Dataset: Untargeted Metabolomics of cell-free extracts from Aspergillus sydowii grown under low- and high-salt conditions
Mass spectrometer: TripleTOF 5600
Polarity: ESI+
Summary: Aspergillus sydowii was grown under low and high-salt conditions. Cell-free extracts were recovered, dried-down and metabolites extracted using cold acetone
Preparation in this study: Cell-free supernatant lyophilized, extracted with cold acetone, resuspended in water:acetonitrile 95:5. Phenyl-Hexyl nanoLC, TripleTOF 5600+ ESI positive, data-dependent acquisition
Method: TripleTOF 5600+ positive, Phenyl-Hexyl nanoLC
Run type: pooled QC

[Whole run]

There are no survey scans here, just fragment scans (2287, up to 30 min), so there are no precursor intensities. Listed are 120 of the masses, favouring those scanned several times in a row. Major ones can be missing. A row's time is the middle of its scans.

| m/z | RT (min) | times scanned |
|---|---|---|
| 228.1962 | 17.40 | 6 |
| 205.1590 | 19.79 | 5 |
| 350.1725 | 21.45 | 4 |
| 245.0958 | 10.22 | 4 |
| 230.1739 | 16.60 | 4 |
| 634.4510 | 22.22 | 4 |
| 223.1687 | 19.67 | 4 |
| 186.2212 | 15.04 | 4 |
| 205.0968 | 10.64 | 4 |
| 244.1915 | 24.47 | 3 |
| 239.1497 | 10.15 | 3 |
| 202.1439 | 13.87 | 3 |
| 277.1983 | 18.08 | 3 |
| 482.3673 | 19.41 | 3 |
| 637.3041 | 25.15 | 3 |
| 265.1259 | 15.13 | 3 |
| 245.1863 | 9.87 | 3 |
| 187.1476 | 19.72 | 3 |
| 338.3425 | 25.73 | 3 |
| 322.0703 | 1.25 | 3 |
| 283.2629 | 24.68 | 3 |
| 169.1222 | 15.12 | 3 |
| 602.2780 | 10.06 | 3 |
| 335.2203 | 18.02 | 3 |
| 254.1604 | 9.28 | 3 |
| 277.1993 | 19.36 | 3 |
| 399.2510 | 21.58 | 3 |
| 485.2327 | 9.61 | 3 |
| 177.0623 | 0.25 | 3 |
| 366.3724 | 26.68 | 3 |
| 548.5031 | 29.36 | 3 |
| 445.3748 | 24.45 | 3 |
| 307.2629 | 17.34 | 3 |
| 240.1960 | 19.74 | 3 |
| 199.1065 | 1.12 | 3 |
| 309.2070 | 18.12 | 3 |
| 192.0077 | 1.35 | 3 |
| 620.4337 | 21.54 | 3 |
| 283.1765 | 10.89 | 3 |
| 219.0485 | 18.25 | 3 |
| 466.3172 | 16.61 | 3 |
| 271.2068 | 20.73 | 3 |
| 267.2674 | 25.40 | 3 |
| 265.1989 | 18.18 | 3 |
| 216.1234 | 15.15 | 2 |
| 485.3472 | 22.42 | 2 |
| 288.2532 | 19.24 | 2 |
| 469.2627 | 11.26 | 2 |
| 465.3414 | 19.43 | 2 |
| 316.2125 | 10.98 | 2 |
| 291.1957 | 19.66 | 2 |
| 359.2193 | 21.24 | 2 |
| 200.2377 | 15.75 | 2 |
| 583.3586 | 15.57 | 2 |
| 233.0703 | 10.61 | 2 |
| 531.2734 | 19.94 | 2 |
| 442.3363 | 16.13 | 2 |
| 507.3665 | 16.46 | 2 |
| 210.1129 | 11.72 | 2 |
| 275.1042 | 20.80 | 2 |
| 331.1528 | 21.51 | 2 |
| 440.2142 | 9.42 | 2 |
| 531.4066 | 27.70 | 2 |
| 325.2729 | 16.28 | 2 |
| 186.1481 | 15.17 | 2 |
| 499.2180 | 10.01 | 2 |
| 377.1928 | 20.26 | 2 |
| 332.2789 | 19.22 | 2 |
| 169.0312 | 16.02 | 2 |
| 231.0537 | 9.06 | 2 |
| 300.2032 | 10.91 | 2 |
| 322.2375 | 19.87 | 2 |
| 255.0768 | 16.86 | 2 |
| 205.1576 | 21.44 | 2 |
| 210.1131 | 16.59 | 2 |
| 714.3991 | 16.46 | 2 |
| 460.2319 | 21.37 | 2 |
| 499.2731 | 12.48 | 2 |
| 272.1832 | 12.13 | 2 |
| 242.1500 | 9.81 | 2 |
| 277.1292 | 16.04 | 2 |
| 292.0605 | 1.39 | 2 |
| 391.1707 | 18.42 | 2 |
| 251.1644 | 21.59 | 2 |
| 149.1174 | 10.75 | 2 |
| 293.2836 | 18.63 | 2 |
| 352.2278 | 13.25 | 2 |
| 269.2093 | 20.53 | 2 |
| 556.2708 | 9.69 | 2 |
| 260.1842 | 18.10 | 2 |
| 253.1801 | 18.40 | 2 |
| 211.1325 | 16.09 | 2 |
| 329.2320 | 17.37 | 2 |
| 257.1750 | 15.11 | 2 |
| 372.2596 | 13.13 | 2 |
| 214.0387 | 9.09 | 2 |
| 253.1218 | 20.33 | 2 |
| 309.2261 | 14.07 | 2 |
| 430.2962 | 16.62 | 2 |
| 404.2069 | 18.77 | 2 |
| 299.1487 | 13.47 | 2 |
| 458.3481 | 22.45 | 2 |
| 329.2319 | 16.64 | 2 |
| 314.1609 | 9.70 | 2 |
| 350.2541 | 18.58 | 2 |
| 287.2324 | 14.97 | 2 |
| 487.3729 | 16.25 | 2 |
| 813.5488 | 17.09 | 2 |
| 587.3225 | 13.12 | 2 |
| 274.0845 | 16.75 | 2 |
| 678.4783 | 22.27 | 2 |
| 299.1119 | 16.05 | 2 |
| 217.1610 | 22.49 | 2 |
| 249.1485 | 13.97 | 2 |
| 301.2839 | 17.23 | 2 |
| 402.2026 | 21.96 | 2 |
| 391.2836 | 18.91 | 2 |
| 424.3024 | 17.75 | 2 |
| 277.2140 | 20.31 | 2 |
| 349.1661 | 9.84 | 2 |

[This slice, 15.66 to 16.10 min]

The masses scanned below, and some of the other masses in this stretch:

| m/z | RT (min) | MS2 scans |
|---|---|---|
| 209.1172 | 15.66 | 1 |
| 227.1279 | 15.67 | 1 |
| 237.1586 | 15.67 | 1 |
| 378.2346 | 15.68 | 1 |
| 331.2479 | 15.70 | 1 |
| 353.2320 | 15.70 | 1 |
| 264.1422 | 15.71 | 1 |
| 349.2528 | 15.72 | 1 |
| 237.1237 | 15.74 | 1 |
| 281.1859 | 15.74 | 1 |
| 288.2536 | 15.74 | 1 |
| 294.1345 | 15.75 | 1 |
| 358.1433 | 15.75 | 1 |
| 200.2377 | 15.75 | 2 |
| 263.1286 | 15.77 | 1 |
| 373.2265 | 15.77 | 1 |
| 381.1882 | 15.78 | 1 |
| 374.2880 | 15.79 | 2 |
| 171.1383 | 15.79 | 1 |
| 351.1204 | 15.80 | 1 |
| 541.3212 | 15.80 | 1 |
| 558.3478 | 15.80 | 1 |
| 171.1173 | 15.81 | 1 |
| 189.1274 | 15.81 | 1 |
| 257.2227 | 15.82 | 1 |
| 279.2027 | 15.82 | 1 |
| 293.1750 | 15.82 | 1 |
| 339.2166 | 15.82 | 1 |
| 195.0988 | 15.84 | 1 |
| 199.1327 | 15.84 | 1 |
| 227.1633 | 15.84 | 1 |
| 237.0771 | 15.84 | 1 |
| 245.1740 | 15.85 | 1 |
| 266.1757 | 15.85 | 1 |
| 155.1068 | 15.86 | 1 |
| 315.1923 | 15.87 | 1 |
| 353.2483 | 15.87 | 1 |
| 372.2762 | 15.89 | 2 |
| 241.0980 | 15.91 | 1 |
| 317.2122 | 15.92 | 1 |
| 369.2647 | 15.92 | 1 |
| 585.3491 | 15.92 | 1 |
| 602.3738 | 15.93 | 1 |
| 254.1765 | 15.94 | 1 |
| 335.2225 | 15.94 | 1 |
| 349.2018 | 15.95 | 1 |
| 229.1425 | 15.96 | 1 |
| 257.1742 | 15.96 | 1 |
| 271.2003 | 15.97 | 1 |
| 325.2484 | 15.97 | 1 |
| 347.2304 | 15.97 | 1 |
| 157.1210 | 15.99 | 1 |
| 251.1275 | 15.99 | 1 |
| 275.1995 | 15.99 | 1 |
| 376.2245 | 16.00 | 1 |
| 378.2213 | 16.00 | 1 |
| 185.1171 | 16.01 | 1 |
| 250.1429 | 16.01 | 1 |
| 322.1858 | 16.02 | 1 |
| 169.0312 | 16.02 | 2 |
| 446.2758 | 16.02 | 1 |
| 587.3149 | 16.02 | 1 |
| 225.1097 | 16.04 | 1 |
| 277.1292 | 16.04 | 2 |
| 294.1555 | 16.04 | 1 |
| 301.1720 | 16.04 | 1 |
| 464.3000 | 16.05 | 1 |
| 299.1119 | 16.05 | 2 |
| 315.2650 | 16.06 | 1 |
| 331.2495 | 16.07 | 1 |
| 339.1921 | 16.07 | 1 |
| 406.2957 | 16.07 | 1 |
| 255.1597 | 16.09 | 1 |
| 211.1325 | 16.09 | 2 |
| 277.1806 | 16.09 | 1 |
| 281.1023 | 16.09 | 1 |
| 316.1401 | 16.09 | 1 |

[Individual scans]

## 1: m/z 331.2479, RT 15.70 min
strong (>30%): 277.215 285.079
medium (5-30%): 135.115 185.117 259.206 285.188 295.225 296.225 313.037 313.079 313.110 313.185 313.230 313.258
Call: Ion formula probably C18H35O5+.

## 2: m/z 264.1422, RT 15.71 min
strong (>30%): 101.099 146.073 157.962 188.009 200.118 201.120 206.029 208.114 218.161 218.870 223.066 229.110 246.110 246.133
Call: Precursor loses H2O to 246.133. No formula scored well. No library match.

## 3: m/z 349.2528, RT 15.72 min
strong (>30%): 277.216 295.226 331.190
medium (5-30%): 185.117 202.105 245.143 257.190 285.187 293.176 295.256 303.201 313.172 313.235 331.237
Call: Precursor loses 2 H2O to 313.235. No formula scored well. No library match.

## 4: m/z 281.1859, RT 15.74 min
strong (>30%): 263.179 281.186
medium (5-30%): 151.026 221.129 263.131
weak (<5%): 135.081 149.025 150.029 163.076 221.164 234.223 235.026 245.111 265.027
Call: Ion formula probably C15H25N2O3+. This scan alone may not settle the call.

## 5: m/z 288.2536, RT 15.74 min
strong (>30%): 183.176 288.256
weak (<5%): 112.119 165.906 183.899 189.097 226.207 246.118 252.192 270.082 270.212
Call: Ion formula probably C16H34NO3+. (p = 0.79).
Assigned peaks: 183.176 = C12H23O+; 288.256 = precursor

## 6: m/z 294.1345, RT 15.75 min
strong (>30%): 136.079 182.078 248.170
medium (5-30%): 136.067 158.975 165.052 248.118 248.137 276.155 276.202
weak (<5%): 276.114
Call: Composition C15H20NO5+; not identified further. This scan alone may not settle the call. Some main peaks are unassigned, so the spectrum may be mixed.

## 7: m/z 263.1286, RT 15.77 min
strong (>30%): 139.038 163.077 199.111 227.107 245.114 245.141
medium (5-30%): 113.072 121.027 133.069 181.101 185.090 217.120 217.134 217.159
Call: Precursor loses 2 H2O to 227.107. By mass alone: 113.072 C5H9N2O+. No formula scored well. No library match.

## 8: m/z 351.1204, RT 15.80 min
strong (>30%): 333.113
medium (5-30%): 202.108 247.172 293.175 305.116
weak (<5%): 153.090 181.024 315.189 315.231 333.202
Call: Precursor loses H2O to 333.113, CH2O2 to 305.116. Formula candidates: C13H23N2O7S+ 0.10. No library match.

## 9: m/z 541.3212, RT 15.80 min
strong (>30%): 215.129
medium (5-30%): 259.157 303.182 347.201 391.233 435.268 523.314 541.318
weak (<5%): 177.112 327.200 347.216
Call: Ion C25H49O12+, likely [M+H]+ of C25H48O12; structure open. (p = 0.95).
Assigned peaks: 177.112 = C8H17O4+; 215.129 = C11H19O4+; 259.157 = C13H23O5+; 303.182 = C15H27O6+; 327.200 = C14H31O8+; 391.233 = C19H35O8+; 523.314 = C25H47O11+ loss of H2O; 541.318 = precursor
Structure candidates for C25H48O12 [M+H]+, most likely first: 0.19 O=C(O)CCCCCCCC(=O)OCCOCCOCCOCCOCCOCCOCCOCCO (in silico); 0.81 not listed

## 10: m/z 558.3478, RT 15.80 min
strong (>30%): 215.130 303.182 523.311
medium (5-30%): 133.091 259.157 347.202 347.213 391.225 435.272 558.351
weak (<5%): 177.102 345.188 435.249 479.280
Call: Elutes with scan 9, and together they fit one molecule, C25H48O12, as [M+H]+ there and [M+NH4]+ here. The ion is then C25H52NO12+.
Assigned peaks: 215.130 = C11H19O4+; 303.182 = C15H27O6+; 523.311 = C25H47O11+ loss of H2O + NH3; 558.351 = precursor

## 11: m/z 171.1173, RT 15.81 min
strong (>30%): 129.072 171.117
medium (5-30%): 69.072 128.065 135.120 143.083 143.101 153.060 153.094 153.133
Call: Ion formula probably C13H15+. This ion alone may not settle the call. Some main peaks are unassigned, so the spectrum may be mixed.

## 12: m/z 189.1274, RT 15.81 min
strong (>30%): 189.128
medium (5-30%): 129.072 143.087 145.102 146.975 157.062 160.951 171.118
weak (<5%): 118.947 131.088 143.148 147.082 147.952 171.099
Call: Ion C13H17O+, likely [M+H]+ of C13H16O; structure open. (p = 0.83).
Assigned peaks: 129.072 = C10H9+ loss of C3H8O; 143.087 = C11H11+ loss of C2H6O; 145.102 = C11H13+ loss of C2H4O; 147.082 = C10H11O+ loss of C3H6; 171.118 = C13H15+ loss of H2O; 189.128 = precursor

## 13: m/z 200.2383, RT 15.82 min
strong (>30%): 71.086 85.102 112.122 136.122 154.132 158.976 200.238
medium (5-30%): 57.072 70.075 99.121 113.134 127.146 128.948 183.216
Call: Ion formula probably C13H30N+. Some main peaks are unassigned, so the spectrum may be mixed.

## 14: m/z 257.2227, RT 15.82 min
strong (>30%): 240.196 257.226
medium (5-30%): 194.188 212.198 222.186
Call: Composition C14H29N2O2+; not identified further. (p = 0.98). Class: Fatty Acyls.
Assigned peaks: 222.186 = C14H24NO+ loss of H2O + NH3; 240.196 = C14H26NO2+ loss of NH3; 257.226 = precursor
Structure candidates for C14H28N2O2 [M+H]+, most likely first: 0.24 tetradecanediamide, NC(=O)CCCCCCCCCCCCC(N)=O; 0.76 not listed

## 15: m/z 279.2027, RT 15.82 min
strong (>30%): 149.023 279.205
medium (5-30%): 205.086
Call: Composition C14H28N2NaO2+; not identified further. This ion alone may not settle the call.

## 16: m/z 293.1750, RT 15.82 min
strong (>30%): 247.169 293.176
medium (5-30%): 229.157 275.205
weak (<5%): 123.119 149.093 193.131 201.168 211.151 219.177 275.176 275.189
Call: Ion formula probably C17H25O4+. (p = 0.85).
Assigned peaks: 211.151 = C16H19+; 219.177 = C15H23O+ loss of C2H2O3; 247.169 = C16H23O2+ loss of CH2O2; 293.176 = precursor

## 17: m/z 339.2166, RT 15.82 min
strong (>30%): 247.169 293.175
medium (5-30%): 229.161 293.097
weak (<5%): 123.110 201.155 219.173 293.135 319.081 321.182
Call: Precursor loses C2H6O to 293.175. Formula candidates: C20H27N4O+ 0.09. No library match.

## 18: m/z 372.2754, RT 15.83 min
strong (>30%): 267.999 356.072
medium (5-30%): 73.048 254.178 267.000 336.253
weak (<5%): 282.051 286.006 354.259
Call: Ion formula probably C20H38NO5+. Some main peaks are unassigned, so the spectrum may be mixed.

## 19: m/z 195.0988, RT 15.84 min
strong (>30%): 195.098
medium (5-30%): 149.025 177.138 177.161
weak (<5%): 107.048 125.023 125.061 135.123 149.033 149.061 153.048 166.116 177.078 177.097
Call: Composition C9H16NaO3+; not identified further. This ion alone may not settle the call.

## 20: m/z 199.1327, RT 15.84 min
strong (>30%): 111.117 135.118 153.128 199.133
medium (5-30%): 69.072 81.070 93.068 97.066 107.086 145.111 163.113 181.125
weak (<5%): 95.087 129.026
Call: Ion C11H19O3+, likely [M+H]+ of C11H18O3; structure open. (p = 0.89).
Assigned peaks: 81.070 = C6H9+; 95.087 = C7H11+; 97.066 = C6H9O+; 107.086 = C8H11+ loss of C3H8O3; 111.117 = C8H15+ loss of C3H4O3; 135.118 = C10H15+ loss of CH2O2 + H2O; 153.128 = C10H17O+ loss of CH2O2; 163.113 = C11H15O+ loss of 2 H2O; 199.133 = precursor

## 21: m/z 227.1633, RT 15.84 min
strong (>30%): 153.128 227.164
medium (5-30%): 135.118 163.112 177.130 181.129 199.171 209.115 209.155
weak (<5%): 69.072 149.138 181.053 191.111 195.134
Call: Ion formula probably C13H23O3+. (p = 0.83).
Assigned peaks: 69.072 = C5H9+; 135.118 = C10H15+ loss of C3H8O3; 153.128 = C10H17O+ loss of C3H6O2; 163.112 = C11H15O+; 199.171 = C12H23O2+ loss of CO; 209.155 = C13H21O2+ loss of H2O; 227.164 = precursor

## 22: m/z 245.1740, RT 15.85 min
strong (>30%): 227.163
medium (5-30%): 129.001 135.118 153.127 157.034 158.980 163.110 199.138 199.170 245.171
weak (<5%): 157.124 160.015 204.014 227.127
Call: Ion C13H25O4+, likely [M+H]+ of C13H24O4; structure open. (p = 0.96). Class: Fatty Acyls.
Assigned peaks: 135.118 = C10H15+; 153.127 = C10H17O+ loss of C3H8O3; 199.170 = C12H23O2+ loss of CH2O2; 227.163 = C13H23O3+ loss of H2O

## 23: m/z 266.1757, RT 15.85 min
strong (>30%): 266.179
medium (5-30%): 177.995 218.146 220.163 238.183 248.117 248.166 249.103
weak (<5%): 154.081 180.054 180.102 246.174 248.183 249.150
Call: Ion C15H24NO3+, likely [M+H]+ of C15H23NO3; structure open.

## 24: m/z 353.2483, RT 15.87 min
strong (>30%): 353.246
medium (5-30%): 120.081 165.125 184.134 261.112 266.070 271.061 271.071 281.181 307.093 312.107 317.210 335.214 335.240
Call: Precursor loses H2O to 335.240. No formula scored well. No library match.

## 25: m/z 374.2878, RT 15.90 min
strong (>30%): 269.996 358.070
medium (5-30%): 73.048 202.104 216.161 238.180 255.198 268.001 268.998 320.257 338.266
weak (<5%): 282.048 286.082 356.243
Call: Ion formula probably C20H40NO5+. This ion alone may not settle the call. Some main peaks are unassigned, so the spectrum may be mixed.

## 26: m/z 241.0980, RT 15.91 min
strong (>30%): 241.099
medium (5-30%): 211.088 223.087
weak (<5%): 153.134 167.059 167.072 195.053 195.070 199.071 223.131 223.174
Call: Ion C14H13N2O2+, likely [M+H]+ of C14H12N2O2; structure open. (p = 0.97).
Assigned peaks: 211.088 = C13H11N2O+ loss of CH2O; 223.087 = C14H11N2O+ loss of H2O; 241.099 = precursor
Structure candidates for C14H12N2O2 [M+H]+, most likely first: 0.14 3-hydroxy-1-(9H-pyrido[3,4-b]indol-1-yl)propan-1-one, O=C(CCO)c1nccc2c1[nH]c1ccccc12 (in silico); 0.86 not listed

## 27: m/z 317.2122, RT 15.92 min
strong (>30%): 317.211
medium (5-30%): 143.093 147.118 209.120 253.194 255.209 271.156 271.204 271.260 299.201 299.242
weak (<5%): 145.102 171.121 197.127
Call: Ion C20H29O3+, likely [M+H]+ of C20H28O3; structure open. (p = 0.73).
Assigned peaks: 145.102 = C11H13+; 147.118 = C11H15+; 209.120 = C12H17O3+; 253.194 = C19H25+ loss of CH2O2 + H2O; 271.204 = C19H27O+ loss of CH2O2; 299.201 = C20H27O2+ loss of H2O; 317.211 = precursor

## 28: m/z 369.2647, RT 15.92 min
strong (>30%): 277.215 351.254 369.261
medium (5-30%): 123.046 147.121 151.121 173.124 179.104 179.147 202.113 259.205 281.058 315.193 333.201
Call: Ion C21H37O5+, likely [M+H]+ of C21H36O5; structure open. (p = 0.82). Class: Fatty Acyls.
Assigned peaks: 123.046 = C7H7O2+; 259.205 = C18H27O+; 277.215 = C18H29O2+ loss of C3H8O3; 351.254 = C21H35O4+ loss of H2O; 369.261 = precursor

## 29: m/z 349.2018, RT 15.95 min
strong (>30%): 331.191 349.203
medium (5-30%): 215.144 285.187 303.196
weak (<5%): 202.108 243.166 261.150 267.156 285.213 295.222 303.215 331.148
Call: Ion C20H29O5+, likely [M+H]+ of C20H28O5; structure open. (p = 0.82).
Assigned peaks: 215.144 = C15H19O+; 285.187 = C19H25O2+ loss of CH2O2 + H2O; 303.196 = C19H27O3+ loss of CH2O2; 331.191 = C20H27O4+ loss of H2O; 349.203 = precursor

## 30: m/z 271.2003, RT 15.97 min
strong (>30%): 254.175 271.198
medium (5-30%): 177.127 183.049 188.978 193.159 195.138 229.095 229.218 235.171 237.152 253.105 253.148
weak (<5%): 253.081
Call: Precursor loses NH3 to 254.175. Formula candidates: C14H27N2O3+ 0.85. Top candidate: [M+H]+ of C14H26N2O3. Assuming C14H27N2O3+: assigned ions: 254.175 C14H24NO3+, 195.138 C12H19O2+, 193.159 C13H21O+, 177.127 C12H17O+. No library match.

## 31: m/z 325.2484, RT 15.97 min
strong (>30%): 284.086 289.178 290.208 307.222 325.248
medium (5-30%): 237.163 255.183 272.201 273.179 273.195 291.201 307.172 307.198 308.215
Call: Ion formula probably C18H33N2O3+. This scan alone may not settle the call.

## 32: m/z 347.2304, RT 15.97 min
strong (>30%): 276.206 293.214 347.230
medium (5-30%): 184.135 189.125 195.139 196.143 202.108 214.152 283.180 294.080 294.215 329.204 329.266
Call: Ion formula probably C18H32N2NaO3+. This ion alone may not settle the call. (p = 0.77).
Assigned peaks: 184.135 = C10H18NO2+; 195.139 = C12H19O2+; 293.214 = C18H29O3+ loss of H3N2Na; 347.230 = precursor

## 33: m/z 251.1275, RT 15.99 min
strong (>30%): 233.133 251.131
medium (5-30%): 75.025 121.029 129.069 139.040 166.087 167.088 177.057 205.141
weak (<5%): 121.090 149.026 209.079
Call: Ion formula probably C12H20NaO4+. This ion alone may not settle the call. Some main peaks are unassigned, so the spectrum may be mixed.

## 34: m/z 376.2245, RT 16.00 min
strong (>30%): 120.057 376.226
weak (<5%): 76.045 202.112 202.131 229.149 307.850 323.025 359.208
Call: Ion formula probably C21H26N7+. (p = 0.51).
Assigned peaks: 120.057 = C6H6N3+; 376.226 = precursor
Structure candidates for C21H25N7 [M+H]+, most likely first: 0.20 CCNC(=NCc1nnc2ccccn12)NCCCc1c[nH]c2ccccc12; 0.80 not listed

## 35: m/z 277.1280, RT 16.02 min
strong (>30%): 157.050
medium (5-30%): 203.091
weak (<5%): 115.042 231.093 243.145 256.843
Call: Composition C12H21O7+; not identified further. This ion alone may not settle the call. (p = 0.97).
Assigned peaks: 157.050 = C7H9O4+; 203.091 = C9H15O5+ loss of C3H6O2

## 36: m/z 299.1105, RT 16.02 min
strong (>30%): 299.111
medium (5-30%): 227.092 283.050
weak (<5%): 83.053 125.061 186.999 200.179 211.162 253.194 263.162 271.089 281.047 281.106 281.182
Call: [M+Na]+ of C12H20O7; best candidate, uncertain: Triethyl citrate, CCOC(=O)CC(O)(CC(=O)OCC)C(=O)OCC. (p = 0.63). Class: Carboxylic acids and derivatives. This ion alone may not settle the call.
Assigned peaks: 125.061 = C7H9O2+; 227.092 = C11H15O5+; 299.111 = precursor

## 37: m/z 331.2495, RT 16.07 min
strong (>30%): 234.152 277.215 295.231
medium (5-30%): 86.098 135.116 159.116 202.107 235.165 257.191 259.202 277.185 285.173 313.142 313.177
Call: Ion formula probably C18H35O5+. This scan alone may not settle the call.

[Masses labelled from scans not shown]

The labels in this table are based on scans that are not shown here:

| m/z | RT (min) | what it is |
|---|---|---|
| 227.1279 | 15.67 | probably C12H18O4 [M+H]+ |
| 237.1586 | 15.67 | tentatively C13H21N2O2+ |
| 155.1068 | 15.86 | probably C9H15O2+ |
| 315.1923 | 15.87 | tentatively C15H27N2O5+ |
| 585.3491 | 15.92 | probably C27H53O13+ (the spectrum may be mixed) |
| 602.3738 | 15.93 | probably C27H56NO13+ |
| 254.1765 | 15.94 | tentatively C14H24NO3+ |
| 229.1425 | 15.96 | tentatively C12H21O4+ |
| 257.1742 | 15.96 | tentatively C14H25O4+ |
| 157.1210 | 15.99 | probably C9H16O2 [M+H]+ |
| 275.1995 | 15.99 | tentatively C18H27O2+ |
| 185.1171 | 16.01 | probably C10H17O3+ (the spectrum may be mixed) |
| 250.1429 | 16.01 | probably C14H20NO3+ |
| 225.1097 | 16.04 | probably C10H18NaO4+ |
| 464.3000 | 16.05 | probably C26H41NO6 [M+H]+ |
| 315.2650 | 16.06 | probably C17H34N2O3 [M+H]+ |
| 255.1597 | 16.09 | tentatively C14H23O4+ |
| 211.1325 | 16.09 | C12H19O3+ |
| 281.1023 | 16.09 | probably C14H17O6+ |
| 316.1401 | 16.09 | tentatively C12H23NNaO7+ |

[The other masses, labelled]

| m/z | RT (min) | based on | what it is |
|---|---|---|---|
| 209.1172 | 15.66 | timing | probably [M+H-H2O]+ of the molecule that gives 227.1279 (C12H18O4) |
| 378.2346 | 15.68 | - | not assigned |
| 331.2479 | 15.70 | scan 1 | tentatively C18H35O5+ |
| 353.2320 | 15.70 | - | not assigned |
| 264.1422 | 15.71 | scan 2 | not assigned |
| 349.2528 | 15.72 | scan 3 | not assigned |
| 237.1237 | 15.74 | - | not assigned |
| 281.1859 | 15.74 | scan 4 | tentatively C15H25N2O3+ |
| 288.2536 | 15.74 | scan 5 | tentatively C16H34NO3+ |
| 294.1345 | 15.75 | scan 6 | probably C15H20NO5+ (the spectrum may be mixed) |
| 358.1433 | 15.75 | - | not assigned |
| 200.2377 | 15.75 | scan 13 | tentatively C13H30N+ (the spectrum may be mixed) |
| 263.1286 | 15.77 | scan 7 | not assigned |
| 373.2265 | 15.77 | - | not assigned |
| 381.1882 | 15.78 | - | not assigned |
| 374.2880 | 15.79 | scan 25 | tentatively C20H40NO5+ (the spectrum may be mixed) |
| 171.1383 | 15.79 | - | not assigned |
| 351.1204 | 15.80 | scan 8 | not assigned |
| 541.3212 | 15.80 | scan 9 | probably C25H48O12 [M+H]+, in a PEG-type series, so probably a contaminant |
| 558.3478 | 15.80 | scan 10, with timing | probably [M+NH4]+ of the molecule that gives 541.3212 (C25H48O12), in a PEG-type series, so probably a contaminant |
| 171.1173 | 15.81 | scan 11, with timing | probably [M+H-H2O]+ of the molecule that gives 189.1274 (C13H16O) |
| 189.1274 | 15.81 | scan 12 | probably C13H16O [M+H]+ |
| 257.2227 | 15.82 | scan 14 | C14H29N2O2+ |
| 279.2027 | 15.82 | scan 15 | probably C14H28N2NaO2+ |
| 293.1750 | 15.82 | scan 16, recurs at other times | tentatively C17H25O4+ (perhaps background, or a peak's tail) |
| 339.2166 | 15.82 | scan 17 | not assigned |
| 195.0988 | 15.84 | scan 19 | probably C9H16NaO3+ |
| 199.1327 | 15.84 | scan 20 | probably C11H18O3 [M+H]+ |
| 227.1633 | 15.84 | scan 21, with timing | probably [M+H-H2O]+ of the molecule that gives 245.1740 (C13H24O4) |
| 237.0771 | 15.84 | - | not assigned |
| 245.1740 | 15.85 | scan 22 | probably C13H24O4 [M+H]+ |
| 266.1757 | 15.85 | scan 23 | probably C15H23NO3 [M+H]+ |
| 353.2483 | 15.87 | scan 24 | not assigned |
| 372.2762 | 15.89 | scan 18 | tentatively C20H38NO5+ (the spectrum may be mixed) |
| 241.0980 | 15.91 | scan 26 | probably C14H12N2O2 [M+H]+ |
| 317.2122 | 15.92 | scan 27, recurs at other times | probably C20H28O3 [M+H]+ (perhaps background, or a peak's tail) |
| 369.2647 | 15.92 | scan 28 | probably C21H36O5 [M+H]+ |
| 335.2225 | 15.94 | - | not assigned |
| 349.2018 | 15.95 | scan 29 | probably C20H28O5 [M+H]+ |
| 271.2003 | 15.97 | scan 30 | not assigned |
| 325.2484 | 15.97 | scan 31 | tentatively C18H33N2O3+ |
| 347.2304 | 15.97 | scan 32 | tentatively C18H32N2NaO3+ |
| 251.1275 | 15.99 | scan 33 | tentatively C12H20NaO4+ (the spectrum may be mixed) |
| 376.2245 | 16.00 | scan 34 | tentatively C21H26N7+ |
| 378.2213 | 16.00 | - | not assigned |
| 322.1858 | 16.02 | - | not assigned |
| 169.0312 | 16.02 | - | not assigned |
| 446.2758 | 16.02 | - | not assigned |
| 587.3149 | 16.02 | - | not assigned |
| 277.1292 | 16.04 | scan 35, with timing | probably [M+H]+ of the molecule that gives 299.1119 (tentatively Triethyl citrate), usually a lab contaminant |
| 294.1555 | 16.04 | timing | probably [M+NH4]+ of the molecule that gives 299.1119 (tentatively Triethyl citrate), usually a lab contaminant |
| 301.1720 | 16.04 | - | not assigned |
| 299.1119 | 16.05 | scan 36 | tentatively Triethyl citrate, C12H20O7 [M+Na]+, usually a lab contaminant |
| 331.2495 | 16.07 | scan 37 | tentatively C18H35O5+ |
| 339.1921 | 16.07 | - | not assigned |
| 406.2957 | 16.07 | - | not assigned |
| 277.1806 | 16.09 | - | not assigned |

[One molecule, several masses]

- At 15.67 min, 2 masses probably come from one molecule, C12H18O4: 227.1279 [M+H]+ and 209.1172 [M+H-H2O]+.
- At 15.80 min, 2 masses probably come from one molecule, C25H48O12, in a PEG-type series, so probably a contaminant: 541.3212 [M+H]+ and 558.3478 [M+NH4]+.
- At 15.81 min, 2 masses probably come from one molecule, C13H16O: 189.1274 [M+H]+ and 171.1173 [M+H-H2O]+.
- At 15.85 min, 2 masses probably come from one molecule, C13H24O4: 245.1740 [M+H]+ and 227.1633 [M+H-H2O]+.
- At 16.05 min, 3 masses probably come from one molecule, tentatively Triethyl citrate (C12H20O7), usually a lab contaminant: 299.1119 [M+Na]+, 277.1292 [M+H]+ and 294.1555 [M+NH4]+.